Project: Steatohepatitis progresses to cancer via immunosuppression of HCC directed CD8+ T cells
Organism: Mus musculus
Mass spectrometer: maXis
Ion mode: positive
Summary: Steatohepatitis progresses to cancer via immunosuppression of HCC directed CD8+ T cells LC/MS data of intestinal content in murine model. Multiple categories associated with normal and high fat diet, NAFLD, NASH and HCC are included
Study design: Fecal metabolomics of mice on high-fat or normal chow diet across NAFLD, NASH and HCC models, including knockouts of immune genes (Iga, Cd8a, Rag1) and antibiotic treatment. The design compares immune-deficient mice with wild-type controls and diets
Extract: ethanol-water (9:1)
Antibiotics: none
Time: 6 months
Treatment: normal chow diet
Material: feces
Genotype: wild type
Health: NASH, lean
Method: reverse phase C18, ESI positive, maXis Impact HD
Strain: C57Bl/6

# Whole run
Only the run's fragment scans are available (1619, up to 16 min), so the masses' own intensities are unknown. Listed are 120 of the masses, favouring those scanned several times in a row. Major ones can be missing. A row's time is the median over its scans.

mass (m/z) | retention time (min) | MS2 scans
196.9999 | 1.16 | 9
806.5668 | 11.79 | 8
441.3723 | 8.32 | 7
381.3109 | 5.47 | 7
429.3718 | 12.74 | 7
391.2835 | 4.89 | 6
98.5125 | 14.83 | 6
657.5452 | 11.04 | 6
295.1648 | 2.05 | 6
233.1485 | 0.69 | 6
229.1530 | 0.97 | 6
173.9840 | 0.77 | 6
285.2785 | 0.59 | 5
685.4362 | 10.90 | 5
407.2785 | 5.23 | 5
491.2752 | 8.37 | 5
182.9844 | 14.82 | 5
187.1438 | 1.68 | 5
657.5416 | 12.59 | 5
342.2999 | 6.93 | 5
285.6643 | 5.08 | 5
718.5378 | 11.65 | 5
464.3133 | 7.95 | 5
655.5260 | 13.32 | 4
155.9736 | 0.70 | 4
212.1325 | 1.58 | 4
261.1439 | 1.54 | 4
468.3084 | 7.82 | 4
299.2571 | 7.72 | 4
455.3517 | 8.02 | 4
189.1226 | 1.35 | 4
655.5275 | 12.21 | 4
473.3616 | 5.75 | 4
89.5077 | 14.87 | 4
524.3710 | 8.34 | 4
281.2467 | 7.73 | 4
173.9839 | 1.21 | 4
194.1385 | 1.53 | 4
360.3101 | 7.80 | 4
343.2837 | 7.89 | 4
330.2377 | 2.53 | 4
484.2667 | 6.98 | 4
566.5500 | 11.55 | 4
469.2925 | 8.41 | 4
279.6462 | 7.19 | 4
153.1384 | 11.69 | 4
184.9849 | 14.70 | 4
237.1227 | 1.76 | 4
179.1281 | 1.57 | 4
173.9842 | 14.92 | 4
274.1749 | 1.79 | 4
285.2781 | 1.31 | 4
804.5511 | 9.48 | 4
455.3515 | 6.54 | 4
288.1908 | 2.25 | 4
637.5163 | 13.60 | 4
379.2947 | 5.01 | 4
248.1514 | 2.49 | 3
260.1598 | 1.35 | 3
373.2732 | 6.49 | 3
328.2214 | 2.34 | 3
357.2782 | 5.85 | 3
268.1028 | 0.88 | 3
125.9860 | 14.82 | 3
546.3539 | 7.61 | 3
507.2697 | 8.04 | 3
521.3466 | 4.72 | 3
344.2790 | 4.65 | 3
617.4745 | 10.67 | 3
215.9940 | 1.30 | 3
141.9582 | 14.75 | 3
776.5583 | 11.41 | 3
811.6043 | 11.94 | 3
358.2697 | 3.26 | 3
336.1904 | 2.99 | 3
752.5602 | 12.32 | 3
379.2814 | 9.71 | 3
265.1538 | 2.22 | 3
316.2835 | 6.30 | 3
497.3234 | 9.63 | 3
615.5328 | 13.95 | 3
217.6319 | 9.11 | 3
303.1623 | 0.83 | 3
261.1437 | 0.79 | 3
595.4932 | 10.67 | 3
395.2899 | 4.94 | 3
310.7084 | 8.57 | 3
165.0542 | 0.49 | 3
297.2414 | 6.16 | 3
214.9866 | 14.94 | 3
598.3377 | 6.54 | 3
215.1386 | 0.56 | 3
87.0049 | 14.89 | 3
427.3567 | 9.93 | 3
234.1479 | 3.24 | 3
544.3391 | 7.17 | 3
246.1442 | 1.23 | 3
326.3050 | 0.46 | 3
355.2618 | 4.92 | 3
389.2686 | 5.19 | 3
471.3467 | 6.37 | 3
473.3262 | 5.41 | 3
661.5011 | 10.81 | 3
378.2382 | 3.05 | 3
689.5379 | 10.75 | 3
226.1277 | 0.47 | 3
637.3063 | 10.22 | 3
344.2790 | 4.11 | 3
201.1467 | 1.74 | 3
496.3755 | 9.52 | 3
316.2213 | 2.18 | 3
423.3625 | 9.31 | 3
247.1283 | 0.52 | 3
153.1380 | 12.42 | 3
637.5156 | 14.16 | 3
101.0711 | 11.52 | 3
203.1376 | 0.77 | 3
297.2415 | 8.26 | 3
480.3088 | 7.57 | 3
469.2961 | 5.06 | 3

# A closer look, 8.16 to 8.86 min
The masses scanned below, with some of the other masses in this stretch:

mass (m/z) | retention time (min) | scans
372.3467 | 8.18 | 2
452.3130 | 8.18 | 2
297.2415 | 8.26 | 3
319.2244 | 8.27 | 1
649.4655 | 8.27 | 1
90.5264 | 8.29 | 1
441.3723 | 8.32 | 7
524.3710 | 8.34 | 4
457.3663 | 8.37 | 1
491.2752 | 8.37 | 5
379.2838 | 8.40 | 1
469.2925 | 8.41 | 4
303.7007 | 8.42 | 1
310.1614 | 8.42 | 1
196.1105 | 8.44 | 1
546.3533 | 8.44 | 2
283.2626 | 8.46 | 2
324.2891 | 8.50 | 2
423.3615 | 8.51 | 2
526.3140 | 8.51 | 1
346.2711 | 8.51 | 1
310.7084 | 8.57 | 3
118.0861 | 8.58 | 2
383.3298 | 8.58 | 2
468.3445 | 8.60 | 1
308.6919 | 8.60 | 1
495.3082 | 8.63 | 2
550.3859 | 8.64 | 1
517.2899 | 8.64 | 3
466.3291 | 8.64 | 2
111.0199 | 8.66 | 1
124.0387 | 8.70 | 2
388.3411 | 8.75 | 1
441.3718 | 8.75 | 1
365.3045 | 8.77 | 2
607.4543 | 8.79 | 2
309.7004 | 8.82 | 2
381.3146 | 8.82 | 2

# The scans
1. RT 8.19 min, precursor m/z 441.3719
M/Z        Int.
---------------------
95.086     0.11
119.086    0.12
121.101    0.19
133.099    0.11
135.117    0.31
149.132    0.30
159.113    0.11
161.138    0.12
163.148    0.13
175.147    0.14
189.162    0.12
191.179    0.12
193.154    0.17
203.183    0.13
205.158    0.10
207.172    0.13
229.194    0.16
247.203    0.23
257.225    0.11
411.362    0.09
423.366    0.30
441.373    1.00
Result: The ion is C30H49O2+.

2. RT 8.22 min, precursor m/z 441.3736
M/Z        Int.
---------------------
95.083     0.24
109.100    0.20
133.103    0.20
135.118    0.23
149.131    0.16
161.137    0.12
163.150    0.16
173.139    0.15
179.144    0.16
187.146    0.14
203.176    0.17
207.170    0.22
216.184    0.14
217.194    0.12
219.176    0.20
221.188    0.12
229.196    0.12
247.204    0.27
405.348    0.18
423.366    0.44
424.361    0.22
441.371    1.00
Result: The ion is C30H49O2+.

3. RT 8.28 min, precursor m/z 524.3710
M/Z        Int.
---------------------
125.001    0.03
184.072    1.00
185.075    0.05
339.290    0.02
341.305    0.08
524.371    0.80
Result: The ion is C26H55NO7P+.
Assigned peaks: 184.072 C5H15NO4P+ | 341.305 C21H41O3+ | 524.371 precursor

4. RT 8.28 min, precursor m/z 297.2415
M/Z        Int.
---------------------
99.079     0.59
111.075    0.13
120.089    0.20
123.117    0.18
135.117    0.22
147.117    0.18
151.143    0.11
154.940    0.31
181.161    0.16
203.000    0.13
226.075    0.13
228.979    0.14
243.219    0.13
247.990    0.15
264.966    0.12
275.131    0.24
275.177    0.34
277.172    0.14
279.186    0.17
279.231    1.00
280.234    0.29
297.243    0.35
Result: Tentatively the lipid FA 18:2;O (C18H32O3, [M+H]+). Much of the strong signal is not assigned to this ion.

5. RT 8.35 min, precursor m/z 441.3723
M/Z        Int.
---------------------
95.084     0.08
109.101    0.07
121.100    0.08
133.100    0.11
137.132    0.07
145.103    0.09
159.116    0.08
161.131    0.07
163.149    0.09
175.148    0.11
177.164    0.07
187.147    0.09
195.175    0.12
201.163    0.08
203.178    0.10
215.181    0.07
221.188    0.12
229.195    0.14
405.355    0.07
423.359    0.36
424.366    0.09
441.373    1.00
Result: [M+H]+ of C30H48O2; a weak lead is Soyaspongenol C, CC1(C)C=CC2(C)CCC3(C)C(=CCC4C5(C)CCC(O)C(C)(CO)C5CCC43C)C2C1 or something close to it.
Assigned peaks: 95.084 C7H11+ | 109.101 C8H13+ | 121.100 C9H13+ | 133.100 C10H13+ | 137.132 C10H17+ | 159.116 C12H15+ | 161.131 C12H17+ | 163.149 C12H19+ | 175.148 C13H19+ | 177.164 C13H21+ | 187.147 C14H19+ | 195.175 C13H23O+ | 201.163 C15H21+ | 229.195 C17H25+ | 423.359 C30H47O+ (H2O lost) | 441.373 precursor
Structure candidates for C30H48O2 [M+H]+, most likely first: Soyaspongenol C, CC1(C)C=CC2(C)CCC3(C)C(=CCC4C5(C)CCC(O)C(C)(CO)C5CCC43C)C2C1 27% | CC1(C)CCC23CCC4(C)C(CCC5C6(C)CC(=O)CC(C)(C)C6CCC54C)C2C1OC3 11% | allobetulone, CC1(C)CCC23CCC4(C)C(CCC5C6(C)CCC(=O)C(C)(C)C6CCC54C)C2C1OC3 8% | other 54%

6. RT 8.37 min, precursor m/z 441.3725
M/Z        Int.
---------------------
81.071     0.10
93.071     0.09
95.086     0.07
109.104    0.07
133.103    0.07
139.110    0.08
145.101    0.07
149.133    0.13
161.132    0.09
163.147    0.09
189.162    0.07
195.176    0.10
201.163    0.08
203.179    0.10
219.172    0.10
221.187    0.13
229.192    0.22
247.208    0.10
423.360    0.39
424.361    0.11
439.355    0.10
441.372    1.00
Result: Likely formula C30H48O2 ([M+H]+, ion C30H49O2+).

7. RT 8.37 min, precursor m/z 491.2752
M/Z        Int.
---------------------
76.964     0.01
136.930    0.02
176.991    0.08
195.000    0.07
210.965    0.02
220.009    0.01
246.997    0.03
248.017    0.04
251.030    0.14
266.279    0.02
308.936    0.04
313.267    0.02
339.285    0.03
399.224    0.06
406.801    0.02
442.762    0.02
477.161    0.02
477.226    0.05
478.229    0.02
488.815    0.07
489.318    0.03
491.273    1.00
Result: Ion formula probably C22H45NaO8P+. This ion alone may not settle the call.

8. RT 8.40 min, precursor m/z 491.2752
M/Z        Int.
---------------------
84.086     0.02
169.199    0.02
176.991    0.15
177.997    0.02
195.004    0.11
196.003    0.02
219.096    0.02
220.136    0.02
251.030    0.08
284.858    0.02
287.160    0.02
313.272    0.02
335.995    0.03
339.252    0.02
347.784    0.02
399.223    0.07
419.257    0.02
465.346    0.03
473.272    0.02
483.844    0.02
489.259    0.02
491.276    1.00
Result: Ion formula probably C22H45NaO8P+. This ion alone may not settle the call.

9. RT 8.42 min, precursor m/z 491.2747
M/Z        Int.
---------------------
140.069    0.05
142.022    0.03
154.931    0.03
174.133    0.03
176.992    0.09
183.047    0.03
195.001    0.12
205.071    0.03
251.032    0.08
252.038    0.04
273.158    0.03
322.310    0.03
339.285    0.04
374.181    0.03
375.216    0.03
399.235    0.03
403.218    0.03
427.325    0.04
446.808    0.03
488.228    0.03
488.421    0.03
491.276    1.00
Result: Ion formula probably C22H45NaO8P+. This ion alone may not settle the call.

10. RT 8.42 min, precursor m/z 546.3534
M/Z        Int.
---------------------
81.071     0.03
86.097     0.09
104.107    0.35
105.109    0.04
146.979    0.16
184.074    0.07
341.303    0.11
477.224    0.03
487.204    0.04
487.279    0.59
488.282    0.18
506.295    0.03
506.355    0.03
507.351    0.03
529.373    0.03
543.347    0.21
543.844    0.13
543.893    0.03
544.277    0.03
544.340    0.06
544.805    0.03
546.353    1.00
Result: Tentatively the lipid LPC 18:0 (C26H54NO7P, [M+Na]+).
Assigned peaks: 104.107 C5H14NO+ | 341.303 C21H41O3+ | 487.279 C23H45NaO7P+ (C3H9N lost) | 546.353 precursor

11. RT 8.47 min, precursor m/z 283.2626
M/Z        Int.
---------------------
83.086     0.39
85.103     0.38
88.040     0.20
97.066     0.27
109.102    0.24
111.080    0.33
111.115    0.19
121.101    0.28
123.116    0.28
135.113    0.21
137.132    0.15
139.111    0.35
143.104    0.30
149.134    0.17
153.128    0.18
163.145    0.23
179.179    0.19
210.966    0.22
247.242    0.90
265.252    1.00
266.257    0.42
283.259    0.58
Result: Neutral losses: H2O to 265.252, 2 H2O to 247.242. By mass alone: 153.128 C10H17O+, 137.132 C10H17+, 109.102 C8H13+, 83.086 C6H11+. Formula: undetermined. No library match.

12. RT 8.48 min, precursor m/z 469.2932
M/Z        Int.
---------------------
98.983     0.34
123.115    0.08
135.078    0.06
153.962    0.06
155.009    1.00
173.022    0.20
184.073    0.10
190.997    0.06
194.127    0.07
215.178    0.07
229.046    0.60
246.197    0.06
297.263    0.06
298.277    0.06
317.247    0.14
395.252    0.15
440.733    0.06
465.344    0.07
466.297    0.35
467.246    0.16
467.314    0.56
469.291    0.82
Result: Tentatively the lipid LPG O-16:1 (C22H45O8P, [M+H]+). This scan alone may not settle the call.
Assigned peaks: 98.983 H4O4P+ | 155.009 C3H8O5P+ | 173.022 C3H10O6P+ | 215.178 C16H23+ | 229.046 C6H14O7P+ | 317.247 C21H33O2+ | 469.291 precursor

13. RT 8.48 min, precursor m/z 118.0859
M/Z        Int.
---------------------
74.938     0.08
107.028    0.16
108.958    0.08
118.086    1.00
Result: The ion is C5H12NO2+.

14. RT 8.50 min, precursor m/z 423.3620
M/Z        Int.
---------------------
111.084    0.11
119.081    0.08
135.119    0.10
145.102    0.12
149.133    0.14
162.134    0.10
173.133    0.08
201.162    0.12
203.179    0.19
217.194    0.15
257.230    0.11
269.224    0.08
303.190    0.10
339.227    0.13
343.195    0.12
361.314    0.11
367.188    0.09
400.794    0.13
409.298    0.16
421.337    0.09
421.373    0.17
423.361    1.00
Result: Ion formula probably C30H47O+.

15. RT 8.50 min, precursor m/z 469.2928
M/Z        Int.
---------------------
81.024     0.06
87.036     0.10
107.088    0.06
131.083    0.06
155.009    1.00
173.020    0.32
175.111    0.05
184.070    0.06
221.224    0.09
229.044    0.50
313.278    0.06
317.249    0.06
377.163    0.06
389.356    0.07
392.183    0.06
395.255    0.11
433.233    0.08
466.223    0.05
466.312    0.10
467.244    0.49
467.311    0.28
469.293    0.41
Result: Tentatively the lipid LPG O-16:1 (C22H45O8P, [M+H]+).
Assigned peaks: 155.009 C3H8O5P+ | 173.020 C3H10O6P+ | 175.111 C12H15O+ | 221.224 C16H29+ | 395.255 C19H40O6P+ (C3H6O2 lost) | 469.293 precursor

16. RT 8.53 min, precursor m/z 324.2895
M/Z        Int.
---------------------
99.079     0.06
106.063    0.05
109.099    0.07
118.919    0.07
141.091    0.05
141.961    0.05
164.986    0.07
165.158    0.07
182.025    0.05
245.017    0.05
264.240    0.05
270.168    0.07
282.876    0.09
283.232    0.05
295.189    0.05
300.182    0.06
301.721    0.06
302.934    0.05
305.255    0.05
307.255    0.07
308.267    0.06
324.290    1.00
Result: Ion formula probably C20H38NO2+.

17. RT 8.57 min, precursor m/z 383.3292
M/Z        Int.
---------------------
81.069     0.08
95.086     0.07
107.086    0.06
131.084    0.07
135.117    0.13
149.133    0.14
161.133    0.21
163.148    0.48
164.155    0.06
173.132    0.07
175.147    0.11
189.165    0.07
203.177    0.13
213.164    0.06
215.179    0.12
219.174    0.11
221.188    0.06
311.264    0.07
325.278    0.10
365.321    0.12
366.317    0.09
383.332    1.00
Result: The ion is C27H43O+.
Assigned peaks: 81.069 C6H9+ | 95.086 C7H11+ | 107.086 C8H11+ | 135.117 C10H15+ | 163.148 C12H19+ | 173.132 C13H17+ | 175.147 C13H19+ | 213.164 C16H21+ | 215.179 C16H23+ | 219.174 C15H23O+ | 221.188 C15H25O+ | 365.321 C27H41+ (H2O lost) | 383.332 precursor

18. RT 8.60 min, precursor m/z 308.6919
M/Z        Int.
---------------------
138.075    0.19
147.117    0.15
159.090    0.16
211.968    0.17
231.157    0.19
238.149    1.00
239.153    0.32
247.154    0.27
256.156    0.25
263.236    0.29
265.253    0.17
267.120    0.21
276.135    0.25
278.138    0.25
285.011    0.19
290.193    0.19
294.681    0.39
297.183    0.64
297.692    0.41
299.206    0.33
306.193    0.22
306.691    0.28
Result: Formula: undetermined. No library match.

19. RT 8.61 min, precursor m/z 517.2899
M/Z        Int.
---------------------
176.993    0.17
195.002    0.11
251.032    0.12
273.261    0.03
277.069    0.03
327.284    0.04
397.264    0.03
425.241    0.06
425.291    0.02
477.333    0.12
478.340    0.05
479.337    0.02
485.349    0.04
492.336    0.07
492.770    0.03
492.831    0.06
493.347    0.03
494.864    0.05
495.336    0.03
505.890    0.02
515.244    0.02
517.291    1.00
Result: Ion formula probably C24H47NaO8P+.

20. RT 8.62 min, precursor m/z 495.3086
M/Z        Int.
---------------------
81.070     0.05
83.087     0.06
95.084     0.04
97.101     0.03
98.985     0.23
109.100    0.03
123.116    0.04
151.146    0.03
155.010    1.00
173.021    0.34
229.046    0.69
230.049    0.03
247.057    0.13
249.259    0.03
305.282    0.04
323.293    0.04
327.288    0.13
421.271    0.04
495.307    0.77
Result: Probably LPG O-18:2, C24H47O8P, as [M+H]+.
Assigned peaks: 81.070 C6H9+ | 98.985 H4O4P+ | 155.010 C3H8O5P+ | 173.021 C3H10O6P+ | 229.046 C6H14O7P+ | 247.057 C6H16O8P+ | 327.288 C20H39O3+ | 495.307 precursor

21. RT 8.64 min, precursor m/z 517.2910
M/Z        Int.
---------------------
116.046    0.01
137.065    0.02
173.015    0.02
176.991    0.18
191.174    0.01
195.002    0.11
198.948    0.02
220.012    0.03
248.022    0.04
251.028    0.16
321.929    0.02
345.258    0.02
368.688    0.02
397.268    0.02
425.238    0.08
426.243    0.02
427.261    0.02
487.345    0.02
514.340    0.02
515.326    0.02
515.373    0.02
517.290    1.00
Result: Elutes with scan 20, and the two masses fit one molecule, C24H47O8P, as [M+H]+ there and [M+Na]+ here. The ion is then C24H47NaO8P+.

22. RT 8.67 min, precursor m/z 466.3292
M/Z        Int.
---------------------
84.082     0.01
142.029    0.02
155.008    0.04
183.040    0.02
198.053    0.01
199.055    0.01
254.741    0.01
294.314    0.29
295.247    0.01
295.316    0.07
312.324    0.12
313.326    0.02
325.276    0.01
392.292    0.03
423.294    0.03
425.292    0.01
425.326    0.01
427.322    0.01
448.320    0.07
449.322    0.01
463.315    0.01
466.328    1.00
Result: Likely formula C23H48NO6P ([M+H]+, ion C23H49NO6P+).
Assigned peaks: 84.082 C5H10N+ | 183.040 C5H12O5P+ | 198.053 C5H13NO5P+ | 294.314 C20H40N+ | 312.324 C20H42NO+ | 392.292 C20H43NO4P+ (C3H6O2 lost) | 448.320 C23H47NO5P+ (H2O lost) | 466.328 precursor

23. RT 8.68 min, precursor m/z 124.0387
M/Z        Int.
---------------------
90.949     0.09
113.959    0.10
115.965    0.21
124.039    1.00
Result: Ion formula probably C6H6NO2+. This scan alone may not settle the call.

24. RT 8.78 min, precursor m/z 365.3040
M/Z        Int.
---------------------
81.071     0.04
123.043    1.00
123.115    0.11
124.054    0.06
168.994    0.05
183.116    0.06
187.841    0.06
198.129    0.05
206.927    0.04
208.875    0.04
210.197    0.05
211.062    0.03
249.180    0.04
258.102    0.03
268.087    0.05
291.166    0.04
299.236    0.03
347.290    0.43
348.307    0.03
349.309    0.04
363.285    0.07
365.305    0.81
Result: Likely formula C23H40O3 ([M+H]+, ion C23H41O3+). This scan alone may not settle the call.
Assigned peaks: 123.043 C7H7O2+ | 183.116 C14H15+ | 365.305 precursor

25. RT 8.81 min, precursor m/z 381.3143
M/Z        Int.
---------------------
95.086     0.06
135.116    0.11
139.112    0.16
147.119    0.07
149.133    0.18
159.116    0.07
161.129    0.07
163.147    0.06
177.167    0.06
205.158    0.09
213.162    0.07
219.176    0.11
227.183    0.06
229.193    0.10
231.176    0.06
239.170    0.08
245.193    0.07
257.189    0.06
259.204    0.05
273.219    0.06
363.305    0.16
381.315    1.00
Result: The ion is C27H41O+.
Assigned peaks: 95.086 C7H11+ | 135.116 C10H15+ | 139.112 C9H15O+ | 149.133 C11H17+ | 159.116 C12H15+ | 163.147 C12H19+ | 205.158 C14H21O+ | 213.162 C16H21+ | 229.193 C17H25+ | 257.189 C18H25O+ | 259.204 C18H27O+ | 273.219 C19H29O+ | 363.305 C27H39+ (H2O lost) | 381.315 precursor

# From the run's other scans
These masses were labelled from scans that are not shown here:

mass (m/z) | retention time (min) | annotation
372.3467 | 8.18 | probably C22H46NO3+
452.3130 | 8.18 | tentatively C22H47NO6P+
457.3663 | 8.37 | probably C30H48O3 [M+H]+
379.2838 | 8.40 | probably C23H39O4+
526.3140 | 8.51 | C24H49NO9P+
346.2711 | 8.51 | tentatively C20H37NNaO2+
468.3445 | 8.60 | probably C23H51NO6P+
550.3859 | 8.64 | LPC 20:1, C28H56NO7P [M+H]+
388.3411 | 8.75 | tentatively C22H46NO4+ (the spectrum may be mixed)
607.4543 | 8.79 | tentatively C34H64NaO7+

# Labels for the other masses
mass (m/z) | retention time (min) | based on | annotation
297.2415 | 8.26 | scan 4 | tentatively FA 18:2;O, C18H32O3 [M+H]+ (the spectrum may be mixed)
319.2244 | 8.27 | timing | probably [M+Na]+ of the molecule that gives 297.2415 (tentatively FA 18:2;O)
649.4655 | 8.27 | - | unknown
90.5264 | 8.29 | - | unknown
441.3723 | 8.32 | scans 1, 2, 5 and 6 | tentatively Soyaspongenol C or an isomer, C30H48O2 [M+H]+
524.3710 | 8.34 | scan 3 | C26H55NO7P+
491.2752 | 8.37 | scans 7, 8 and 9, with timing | probably [M+Na]+ of the molecule that gives 469.2925 (tentatively LPG O-16:1)
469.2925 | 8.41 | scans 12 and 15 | tentatively LPG O-16:1, C22H45O8P [M+H]+
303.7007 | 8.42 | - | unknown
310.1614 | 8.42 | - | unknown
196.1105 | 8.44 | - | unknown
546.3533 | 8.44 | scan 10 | tentatively LPC 18:0, C26H54NO7P [M+Na]+
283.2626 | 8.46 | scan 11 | unknown
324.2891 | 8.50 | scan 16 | tentatively C20H38NO2+
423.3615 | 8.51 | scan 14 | tentatively C30H47O+
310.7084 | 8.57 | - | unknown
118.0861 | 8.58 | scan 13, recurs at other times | probably C5H12NO2+ (perhaps background, or a peak's tail)
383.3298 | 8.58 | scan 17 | C27H43O+
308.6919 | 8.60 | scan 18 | unknown
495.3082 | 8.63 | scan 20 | likely LPG O-18:2, C24H47O8P [M+H]+
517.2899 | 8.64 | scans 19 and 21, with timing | probably [M+Na]+ of the molecule that gives 495.3082 (likely LPG O-18:2)
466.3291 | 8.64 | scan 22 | probably C23H48NO6P [M+H]+
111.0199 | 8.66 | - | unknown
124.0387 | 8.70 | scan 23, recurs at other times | tentatively C6H6NO2+ (perhaps background, or a peak's tail)
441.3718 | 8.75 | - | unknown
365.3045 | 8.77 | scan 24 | probably C23H40O3 [M+H]+
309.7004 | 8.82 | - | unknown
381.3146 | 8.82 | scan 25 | C27H41O+

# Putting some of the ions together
- At 8.26 min, 2 masses probably come from one molecule, tentatively FA 18:2;O (C18H32O3): 297.2415 [M+H]+ and 319.2244 [M+Na]+.
- At 8.41 min, 2 masses probably come from one molecule, tentatively LPG O-16:1 (C22H45O8P): 469.2925 [M+H]+ and 491.2752 [M+Na]+.
- At 8.63 min, 2 masses probably come from one molecule, likely LPG O-18:2 (C24H47O8P): 495.3082 [M+H]+ and 517.2899 [M+Na]+.